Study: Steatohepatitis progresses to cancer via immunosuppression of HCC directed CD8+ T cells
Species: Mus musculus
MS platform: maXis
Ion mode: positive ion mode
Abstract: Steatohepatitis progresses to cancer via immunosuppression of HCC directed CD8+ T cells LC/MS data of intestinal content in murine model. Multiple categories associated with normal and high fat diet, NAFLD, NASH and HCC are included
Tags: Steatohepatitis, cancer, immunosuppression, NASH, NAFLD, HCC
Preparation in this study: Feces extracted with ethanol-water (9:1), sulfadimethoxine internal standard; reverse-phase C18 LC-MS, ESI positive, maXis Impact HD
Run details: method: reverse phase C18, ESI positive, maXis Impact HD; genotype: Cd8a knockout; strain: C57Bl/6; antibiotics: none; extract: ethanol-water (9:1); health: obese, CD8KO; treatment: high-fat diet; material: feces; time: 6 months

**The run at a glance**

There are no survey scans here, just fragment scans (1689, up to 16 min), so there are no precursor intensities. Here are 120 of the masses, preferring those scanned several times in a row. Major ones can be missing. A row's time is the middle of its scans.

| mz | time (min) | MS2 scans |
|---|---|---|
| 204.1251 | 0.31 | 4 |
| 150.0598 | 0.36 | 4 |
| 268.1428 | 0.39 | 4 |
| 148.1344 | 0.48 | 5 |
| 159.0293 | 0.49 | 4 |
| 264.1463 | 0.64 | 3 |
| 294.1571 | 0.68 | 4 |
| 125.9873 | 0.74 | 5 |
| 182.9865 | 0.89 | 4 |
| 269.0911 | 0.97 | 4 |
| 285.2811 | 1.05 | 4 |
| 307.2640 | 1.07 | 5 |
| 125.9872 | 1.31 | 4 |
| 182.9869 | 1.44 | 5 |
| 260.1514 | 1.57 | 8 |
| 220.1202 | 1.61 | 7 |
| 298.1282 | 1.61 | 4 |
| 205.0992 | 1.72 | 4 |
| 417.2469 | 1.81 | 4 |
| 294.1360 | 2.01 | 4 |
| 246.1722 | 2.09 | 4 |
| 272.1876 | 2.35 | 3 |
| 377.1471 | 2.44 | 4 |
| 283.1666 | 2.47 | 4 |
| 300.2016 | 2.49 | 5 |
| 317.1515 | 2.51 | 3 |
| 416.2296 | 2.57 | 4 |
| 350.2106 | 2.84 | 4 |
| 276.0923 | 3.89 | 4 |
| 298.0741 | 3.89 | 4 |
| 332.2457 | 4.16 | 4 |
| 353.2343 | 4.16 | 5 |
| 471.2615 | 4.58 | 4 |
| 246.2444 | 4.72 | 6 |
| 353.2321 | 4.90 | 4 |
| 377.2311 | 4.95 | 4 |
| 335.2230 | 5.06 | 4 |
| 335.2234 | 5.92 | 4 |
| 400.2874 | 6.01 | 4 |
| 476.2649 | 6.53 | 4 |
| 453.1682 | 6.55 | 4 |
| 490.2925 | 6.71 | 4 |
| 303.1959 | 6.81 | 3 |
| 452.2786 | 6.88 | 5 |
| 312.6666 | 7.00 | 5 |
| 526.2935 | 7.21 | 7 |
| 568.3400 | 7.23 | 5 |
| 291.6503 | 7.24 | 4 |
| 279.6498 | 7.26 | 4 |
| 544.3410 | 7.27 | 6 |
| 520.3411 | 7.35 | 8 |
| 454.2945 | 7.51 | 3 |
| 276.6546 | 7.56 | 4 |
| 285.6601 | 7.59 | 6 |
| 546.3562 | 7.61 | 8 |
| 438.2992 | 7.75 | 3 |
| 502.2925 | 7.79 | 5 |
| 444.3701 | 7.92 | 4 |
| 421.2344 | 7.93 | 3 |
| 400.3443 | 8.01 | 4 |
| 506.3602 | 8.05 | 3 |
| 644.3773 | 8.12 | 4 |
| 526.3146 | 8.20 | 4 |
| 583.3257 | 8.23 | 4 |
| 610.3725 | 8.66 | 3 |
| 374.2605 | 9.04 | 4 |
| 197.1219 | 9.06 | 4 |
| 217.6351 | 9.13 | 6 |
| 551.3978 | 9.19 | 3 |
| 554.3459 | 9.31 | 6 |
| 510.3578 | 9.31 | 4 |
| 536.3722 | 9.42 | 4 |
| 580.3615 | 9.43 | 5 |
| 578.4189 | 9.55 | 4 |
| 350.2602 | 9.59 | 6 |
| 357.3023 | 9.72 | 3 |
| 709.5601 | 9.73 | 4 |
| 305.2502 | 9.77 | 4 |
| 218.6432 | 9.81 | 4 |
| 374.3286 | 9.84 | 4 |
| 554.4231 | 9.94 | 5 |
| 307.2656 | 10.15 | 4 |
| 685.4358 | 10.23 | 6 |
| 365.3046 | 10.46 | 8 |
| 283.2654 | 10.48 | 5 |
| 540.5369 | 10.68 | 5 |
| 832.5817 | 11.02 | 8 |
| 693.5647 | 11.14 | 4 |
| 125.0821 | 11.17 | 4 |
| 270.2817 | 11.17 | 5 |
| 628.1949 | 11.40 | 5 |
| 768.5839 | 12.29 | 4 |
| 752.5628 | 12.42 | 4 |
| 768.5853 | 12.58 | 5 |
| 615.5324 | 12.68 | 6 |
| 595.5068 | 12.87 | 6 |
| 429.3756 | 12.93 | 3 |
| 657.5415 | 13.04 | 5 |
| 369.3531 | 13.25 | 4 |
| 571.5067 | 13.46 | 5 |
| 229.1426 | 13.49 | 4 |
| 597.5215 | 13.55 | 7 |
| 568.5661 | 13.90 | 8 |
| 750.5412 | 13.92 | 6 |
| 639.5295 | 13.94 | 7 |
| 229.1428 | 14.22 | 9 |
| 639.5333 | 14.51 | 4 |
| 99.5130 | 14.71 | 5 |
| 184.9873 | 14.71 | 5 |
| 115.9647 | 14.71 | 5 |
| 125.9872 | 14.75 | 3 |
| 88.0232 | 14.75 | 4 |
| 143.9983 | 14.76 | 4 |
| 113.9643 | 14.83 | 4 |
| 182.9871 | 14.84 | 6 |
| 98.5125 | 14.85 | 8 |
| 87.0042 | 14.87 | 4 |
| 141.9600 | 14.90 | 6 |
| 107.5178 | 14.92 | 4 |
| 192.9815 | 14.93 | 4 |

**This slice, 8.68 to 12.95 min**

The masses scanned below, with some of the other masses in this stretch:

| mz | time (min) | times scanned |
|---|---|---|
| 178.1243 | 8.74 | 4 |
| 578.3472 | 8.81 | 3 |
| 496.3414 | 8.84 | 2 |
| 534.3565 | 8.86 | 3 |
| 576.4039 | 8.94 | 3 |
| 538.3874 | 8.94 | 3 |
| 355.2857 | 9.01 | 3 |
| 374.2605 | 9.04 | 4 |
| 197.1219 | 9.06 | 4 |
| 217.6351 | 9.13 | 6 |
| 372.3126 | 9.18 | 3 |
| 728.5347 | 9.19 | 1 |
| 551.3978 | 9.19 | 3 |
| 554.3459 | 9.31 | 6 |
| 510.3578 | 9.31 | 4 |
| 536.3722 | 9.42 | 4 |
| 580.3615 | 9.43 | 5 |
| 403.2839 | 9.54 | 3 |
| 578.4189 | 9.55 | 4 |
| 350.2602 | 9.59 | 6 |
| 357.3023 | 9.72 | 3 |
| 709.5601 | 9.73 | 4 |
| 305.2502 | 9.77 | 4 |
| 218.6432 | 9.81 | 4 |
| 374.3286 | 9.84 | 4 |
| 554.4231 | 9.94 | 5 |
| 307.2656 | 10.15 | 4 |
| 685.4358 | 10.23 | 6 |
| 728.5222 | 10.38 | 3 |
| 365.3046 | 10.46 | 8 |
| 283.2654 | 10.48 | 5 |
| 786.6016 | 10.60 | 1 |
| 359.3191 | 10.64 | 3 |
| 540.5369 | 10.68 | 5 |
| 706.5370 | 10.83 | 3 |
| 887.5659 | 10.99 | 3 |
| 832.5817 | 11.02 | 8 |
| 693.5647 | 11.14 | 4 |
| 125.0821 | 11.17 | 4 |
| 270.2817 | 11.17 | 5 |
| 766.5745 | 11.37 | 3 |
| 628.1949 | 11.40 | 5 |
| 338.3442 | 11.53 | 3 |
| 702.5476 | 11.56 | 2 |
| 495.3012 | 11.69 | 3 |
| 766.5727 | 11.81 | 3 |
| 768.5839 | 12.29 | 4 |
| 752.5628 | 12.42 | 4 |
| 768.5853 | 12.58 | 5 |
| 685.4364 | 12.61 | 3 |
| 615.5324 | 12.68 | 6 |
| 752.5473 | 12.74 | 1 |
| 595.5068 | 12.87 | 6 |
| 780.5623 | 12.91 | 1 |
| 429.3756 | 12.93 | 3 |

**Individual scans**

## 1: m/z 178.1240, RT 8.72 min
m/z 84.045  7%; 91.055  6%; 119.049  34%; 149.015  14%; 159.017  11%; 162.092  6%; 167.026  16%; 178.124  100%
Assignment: Composition C11H16NO+; not identified further.
Peak assignments:
  84.045 C4H6NO+
  91.055 C7H7+
  119.049 C8H7O+
  162.092 C10H12NO+
  178.124 C11H16NO+ precursor
Possible structures for C11H16NO [M]+ (probability):
  trimethyl(phenacyl)azanium, C[N+](C)(C)CC(=O)c1ccccc1 (0.16)
  trimethyl-(4-methylbenzoyl)azanium, Cc1ccc(C(=O)[N+](C)(C)C)cc1 (0.10)
  (2-formylphenyl)methyl-trimethylazanium, C[N+](C)(C)Cc1ccccc1C=O (0.09)
  [(E)-2-(4-hydroxyphenyl)ethenyl]-trimethylazanium, C[N+](C)(C)C=Cc1ccc(O)cc1 (0.04)
  something else (0.61)

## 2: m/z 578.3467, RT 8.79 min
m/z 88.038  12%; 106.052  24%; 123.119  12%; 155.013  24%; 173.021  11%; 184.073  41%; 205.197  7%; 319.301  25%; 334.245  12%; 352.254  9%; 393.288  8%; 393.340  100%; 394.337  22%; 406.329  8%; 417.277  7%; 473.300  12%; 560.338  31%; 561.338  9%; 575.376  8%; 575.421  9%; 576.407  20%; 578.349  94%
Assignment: Tentatively the lipid LPS 22:2 (C28H52NO9P, [M+H]+).
Peak assignments:
  88.038 C3H6NO2+
  106.052 C3H8NO3+
  123.119 C9H15+
  173.021 C3H10O6P+
  184.073 C5H15NO4P+
  205.197 C15H25+
  319.301 C22H39O+
  393.340 C25H45O3+
  394.337 C24H44NO3+
  417.277 C22H42O5P+
  560.338 C28H51NO8P+
  578.349 C28H53NO9P+ precursor

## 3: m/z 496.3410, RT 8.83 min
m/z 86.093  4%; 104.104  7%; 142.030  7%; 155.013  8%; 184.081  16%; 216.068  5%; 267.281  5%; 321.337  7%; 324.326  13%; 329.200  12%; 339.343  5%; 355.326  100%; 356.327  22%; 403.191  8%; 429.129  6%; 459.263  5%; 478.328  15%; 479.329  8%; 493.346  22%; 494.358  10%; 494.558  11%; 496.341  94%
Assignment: [M+H]+ of LPE 19:0, C24H50NO7P (rule-based lipid annotation).
Peak assignments:
  324.326 C21H42NO+
  355.326 C22H43O3+
  478.328 C24H49NO6P+
  496.341 C24H51NO7P+ precursor

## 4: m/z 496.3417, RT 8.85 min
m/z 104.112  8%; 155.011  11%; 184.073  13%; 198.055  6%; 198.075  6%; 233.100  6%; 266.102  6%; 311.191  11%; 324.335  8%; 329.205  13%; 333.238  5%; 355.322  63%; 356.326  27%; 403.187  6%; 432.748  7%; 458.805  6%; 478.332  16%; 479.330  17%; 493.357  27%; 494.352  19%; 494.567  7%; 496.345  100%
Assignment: Composition C24H51NO7P+; not identified further. Likely class: Glycerophospholipids.
Peak assignments:
  155.011 C3H8O5P+
  184.073 C5H15NO4P+
  355.322 C22H43O3+
  478.332 C24H49NO6P+
  496.345 C24H51NO7P+ precursor

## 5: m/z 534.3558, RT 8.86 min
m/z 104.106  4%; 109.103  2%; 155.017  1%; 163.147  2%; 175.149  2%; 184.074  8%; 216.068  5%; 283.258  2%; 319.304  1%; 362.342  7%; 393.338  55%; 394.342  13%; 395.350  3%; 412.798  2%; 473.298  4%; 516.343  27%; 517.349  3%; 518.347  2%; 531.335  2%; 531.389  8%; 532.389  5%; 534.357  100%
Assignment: Composition C27H53NO7P+; not identified further. Likely class: Glycerophospholipids.
Peak assignments:
  104.106 C5H14NO+
  184.074 C5H15NO4P+
  216.068 C12H10NO3+
  362.342 C24H44NO+
  393.338 C25H45O3+
  516.343 C27H51NO6P+
  534.357 C27H53NO7P+ precursor

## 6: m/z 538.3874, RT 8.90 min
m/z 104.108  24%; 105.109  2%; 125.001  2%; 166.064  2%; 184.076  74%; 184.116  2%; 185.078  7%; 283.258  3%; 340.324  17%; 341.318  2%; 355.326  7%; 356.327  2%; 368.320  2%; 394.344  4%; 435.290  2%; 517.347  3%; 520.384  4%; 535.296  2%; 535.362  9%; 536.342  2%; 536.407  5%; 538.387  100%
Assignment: Fragments are those of a lysophosphatidylcholine. Mass fits LPC 19:0, C27H56NO7P, as [M+H]+.
Peak assignments:
  104.108 C5H14NO+
  340.324 C21H42NO2+
  394.344 C21H49NO3P+
  520.384 C27H55NO6P+
  538.387 C27H57NO7P+ precursor

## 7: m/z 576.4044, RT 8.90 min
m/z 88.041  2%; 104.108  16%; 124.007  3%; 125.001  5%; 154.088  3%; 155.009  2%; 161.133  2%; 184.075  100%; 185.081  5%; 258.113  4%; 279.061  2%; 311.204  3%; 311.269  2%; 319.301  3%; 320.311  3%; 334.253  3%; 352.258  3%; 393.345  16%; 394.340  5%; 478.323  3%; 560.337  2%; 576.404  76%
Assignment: LPC 22:2, C30H58NO7P, [M+H]+; lysophosphatidylcholine by its class-specific fragments.
Peak assignments:
  104.108 C5H14NO+
  125.001 C2H6O4P+
  576.404 C30H59NO7P+ precursor

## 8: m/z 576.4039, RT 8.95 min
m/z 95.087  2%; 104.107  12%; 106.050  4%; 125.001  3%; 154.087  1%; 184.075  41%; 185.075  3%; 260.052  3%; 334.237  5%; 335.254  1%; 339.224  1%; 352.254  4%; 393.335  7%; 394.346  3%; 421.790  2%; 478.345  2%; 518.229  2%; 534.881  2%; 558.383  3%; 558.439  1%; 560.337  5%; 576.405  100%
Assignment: Fragments are those of a lysophosphatidylcholine. Mass fits LPC 22:2, C30H58NO7P, as [M+H]+.
Peak assignments:
  95.087 C7H11+
  104.107 C5H14NO+
  106.050 C3H8NO3+
  125.001 C2H6O4P+
  352.254 C20H34NO4+
  393.335 C25H45O3+
  478.345 C28H49NO3P+
  576.405 C30H59NO7P+ precursor

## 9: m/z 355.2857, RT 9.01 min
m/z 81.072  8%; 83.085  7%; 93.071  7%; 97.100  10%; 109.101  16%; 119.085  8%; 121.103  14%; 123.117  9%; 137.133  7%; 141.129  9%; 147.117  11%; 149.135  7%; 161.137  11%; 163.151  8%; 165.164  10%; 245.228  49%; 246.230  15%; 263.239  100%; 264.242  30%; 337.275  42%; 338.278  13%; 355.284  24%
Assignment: C21H39O4+; most likely C21H38O4 as [M+H]+. No structure assigned. Likely class: Fatty Acyls.
Peak assignments:
  81.072 C6H9+
  83.085 C6H11+
  93.071 C7H9+
  97.100 C7H13+
  109.101 C8H13+
  119.085 C9H11+
  121.103 C9H13+
  123.117 C9H15+
  137.133 C10H17+
  141.129 C9H17O+
  147.117 C11H15+
  149.135 C11H17+
  165.164 C12H21+
  245.228 C18H29+
  263.239 C18H31O+
  337.275 C21H37O3+
  355.284 C21H39O4+ precursor

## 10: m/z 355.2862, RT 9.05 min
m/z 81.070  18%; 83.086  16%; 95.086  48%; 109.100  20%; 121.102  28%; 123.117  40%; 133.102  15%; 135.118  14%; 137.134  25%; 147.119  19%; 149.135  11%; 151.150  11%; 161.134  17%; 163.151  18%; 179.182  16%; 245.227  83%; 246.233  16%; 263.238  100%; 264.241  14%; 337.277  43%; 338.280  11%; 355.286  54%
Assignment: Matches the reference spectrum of MG 18:2: C21H38O4, ion [M+H]+. The chain is known only by its carbons and double bonds. (monoacylglycerol).
Peak assignments:
  81.070 C6H9+
  83.086 C6H11+
  95.086 C7H11+
  109.100 C8H13+
  121.102 C9H13+
  123.117 C9H15+
  133.102 C10H13+
  135.118 C10H15+
  137.134 C10H17+
  147.119 C11H15+
  151.150 C11H19+
  161.134 C12H17+
  179.182 C13H23+
  245.227 C18H29+
  263.238 C18H31O+
  355.286 C21H39O4+ precursor

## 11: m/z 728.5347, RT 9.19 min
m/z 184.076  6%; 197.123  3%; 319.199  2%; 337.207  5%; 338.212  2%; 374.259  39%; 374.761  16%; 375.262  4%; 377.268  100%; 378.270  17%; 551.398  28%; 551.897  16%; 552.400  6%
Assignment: Tentative formulas, best first: C40H74NO10+, score 0.23.

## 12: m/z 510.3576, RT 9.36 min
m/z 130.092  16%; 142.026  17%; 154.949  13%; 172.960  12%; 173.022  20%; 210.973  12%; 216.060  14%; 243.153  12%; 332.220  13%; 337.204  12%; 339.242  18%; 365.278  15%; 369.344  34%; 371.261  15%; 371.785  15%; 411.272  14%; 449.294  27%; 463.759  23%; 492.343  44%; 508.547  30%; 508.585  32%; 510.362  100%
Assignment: [M+H]+ of LPE 20:0, C25H52NO7P (rule-based lipid annotation).
Peak assignments:
  142.026 C2H9NO4P+
  173.022 C3H10O6P+
  371.261 C17H40O6P+
  411.272 C23H40O4P+
  492.343 C25H51NO6P+
  510.362 C25H53NO7P+ precursor

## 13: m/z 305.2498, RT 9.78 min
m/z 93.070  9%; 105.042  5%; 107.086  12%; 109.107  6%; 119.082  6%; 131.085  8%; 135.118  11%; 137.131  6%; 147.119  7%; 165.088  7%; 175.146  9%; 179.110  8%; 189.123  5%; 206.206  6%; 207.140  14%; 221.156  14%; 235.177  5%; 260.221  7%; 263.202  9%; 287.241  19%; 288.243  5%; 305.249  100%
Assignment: Composition C20H33O2+; not identified further.
Peak assignments:
  93.070 C7H9+
  107.086 C8H11+
  131.085 C10H11+
  135.118 C10H15+
  147.119 C11H15+
  179.110 C11H15O2+
  207.140 C13H19O2+
  221.156 C14H21O2+
  263.202 C17H27O2+
  287.241 C20H31O+
  305.249 C20H33O2+ precursor

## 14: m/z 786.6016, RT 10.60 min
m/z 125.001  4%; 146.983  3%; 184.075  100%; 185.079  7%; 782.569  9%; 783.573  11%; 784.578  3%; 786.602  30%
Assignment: Composition C44H85NO8P+; not identified further. Likely class: Glycerophospholipids.
Peak assignments:
  125.001 C2H6O4P+
  786.602 C44H85NO8P+ precursor

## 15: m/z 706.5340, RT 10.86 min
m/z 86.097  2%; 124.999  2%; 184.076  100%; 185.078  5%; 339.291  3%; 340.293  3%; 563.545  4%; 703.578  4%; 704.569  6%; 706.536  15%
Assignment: C38H77NO8P+; most likely C38H76NO8P as [M+H]+. No structure assigned. Likely class: Glycerophospholipids.
Peak assignments:
  563.545 C37H71O3+
  706.536 C38H77NO8P+ precursor

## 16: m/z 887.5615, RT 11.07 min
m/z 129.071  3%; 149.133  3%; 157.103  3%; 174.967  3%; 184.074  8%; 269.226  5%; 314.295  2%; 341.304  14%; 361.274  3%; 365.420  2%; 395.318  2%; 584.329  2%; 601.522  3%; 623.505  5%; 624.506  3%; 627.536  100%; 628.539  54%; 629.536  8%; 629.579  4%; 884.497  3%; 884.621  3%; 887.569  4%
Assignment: C47H84O13P+; most likely C47H83O13P as [M+H]+. No structure assigned. Likely class: Glycerophospholipids.
Peak assignments:
  269.226 C20H29+
  341.304 C21H41O3+
  887.569 C47H84O13P+ precursor

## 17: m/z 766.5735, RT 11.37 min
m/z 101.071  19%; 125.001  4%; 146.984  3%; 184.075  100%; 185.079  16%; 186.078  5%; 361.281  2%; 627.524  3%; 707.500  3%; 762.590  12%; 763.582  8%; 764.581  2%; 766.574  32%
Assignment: Composition C44H81NO7P+; not identified further. Likely class: Glycerophospholipids.
Peak assignments:
  125.001 C2H6O4P+
  766.574 C44H81NO7P+ precursor

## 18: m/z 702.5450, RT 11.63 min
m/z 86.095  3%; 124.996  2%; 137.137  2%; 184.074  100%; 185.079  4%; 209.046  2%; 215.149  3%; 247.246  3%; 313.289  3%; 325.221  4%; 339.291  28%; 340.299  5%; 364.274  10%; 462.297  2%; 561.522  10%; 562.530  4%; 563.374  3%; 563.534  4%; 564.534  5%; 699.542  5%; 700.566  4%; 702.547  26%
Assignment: Best ion formula, uncertain: C39H77NO7P+. Likely class: Glycerophospholipids.
Peak assignments:
  184.074 C5H15NO4P+
  339.291 C21H39O3+
  562.530 C33H73NO3P+
  702.547 C39H77NO7P+ precursor

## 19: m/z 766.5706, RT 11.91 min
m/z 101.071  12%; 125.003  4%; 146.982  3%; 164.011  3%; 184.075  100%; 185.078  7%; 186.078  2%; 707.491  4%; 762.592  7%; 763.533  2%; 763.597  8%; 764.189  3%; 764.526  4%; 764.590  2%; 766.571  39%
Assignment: Composition C44H81NO7P+; not identified further. Likely class: Glycerophospholipids.

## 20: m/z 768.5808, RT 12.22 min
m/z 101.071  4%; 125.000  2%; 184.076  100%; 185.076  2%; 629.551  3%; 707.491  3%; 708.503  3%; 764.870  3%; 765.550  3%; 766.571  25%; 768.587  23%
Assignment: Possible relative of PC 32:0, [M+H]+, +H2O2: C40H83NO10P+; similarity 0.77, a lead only.

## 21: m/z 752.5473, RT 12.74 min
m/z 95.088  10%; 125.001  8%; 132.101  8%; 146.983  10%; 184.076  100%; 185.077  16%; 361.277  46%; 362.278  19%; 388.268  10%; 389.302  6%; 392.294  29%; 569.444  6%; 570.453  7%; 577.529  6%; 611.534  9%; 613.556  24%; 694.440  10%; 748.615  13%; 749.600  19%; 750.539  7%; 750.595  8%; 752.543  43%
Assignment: Best ion formula, uncertain: C39H79NO10P+. The call may need more than this one scan.
Peak assignments:
  95.088 C7H11+
  125.001 C2H6O4P+
  361.277 C23H37O3+
  569.444 C33H61O7+
  577.529 C34H74O4P+
  611.534 C37H71O6+
  752.543 C39H79NO10P+ precursor

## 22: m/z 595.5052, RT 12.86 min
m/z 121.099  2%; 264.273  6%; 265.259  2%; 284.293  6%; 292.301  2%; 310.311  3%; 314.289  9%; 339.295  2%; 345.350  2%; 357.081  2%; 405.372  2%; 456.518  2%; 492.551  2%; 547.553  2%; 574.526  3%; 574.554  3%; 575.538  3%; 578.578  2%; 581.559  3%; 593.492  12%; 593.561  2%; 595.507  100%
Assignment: Tentative formulas, best first: C35H67N2O5+, score 0.08.

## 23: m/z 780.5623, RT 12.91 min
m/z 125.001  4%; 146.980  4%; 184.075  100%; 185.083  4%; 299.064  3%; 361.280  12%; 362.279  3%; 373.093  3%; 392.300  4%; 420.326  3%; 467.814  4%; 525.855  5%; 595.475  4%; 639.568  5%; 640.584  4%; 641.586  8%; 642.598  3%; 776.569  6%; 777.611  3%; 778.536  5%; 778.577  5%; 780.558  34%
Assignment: C44H79NO8P+; most likely C44H78NO8P as [M+H]+. No structure assigned. Likely class: Glycerophospholipids.

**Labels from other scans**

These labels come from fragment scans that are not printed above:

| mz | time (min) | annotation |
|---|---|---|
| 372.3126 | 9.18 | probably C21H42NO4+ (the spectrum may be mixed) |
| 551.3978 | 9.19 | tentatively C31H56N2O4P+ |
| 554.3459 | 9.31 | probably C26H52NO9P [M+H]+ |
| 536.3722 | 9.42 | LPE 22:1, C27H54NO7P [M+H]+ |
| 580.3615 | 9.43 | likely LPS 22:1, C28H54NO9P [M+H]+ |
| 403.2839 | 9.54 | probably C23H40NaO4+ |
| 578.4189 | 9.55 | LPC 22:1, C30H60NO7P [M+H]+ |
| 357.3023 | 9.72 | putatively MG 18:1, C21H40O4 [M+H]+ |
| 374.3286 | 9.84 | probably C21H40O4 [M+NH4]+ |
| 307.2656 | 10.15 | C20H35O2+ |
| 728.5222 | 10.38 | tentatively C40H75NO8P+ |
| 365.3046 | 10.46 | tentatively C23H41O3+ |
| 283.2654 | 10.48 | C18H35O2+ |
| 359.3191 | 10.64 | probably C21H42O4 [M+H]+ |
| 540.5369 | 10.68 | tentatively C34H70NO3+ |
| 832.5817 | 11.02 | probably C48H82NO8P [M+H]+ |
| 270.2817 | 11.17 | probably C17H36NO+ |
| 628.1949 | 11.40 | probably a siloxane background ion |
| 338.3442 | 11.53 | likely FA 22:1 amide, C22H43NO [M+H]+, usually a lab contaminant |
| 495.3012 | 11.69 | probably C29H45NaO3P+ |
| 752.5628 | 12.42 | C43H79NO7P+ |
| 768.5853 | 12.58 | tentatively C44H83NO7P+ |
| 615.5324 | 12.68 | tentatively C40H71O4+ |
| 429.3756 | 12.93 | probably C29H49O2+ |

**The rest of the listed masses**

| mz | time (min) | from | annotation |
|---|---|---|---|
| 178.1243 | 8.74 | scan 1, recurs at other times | C11H16NO+ (perhaps background, or a peak's tail) |
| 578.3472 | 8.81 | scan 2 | tentatively LPS 22:2, C28H52NO9P [M+H]+ |
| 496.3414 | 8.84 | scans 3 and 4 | LPE 19:0, C24H50NO7P [M+H]+ |
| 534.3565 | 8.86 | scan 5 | C27H53NO7P+ |
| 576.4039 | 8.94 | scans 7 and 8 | LPC 22:2, C30H58NO7P [M+H]+ |
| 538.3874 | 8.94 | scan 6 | LPC 19:0, C27H56NO7P [M+H]+ |
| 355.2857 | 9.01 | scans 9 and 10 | putatively MG 18:2, C21H38O4 [M+H]+ |
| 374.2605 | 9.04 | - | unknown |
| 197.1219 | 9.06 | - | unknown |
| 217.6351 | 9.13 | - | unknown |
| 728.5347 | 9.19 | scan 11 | unknown |
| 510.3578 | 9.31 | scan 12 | LPE 20:0, C25H52NO7P [M+H]+ |
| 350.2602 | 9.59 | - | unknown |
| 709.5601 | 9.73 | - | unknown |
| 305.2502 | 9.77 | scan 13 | C20H33O2+ |
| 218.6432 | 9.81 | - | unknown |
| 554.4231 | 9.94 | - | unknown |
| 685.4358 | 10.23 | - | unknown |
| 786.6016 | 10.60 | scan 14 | C44H85NO8P+ |
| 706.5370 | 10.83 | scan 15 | probably C38H76NO8P [M+H]+ |
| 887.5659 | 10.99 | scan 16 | probably C47H83O13P [M+H]+ |
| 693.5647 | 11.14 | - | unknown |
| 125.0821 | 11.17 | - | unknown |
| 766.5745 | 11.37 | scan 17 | C44H81NO7P+ |
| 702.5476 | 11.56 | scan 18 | tentatively C39H77NO7P+ |
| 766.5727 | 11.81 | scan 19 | C44H81NO7P+ |
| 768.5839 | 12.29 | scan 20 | unknown |
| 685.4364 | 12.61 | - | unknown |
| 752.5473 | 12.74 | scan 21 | tentatively C39H79NO10P+ |
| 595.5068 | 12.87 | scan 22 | unknown |
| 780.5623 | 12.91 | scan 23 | probably C44H78NO8P [M+H]+ |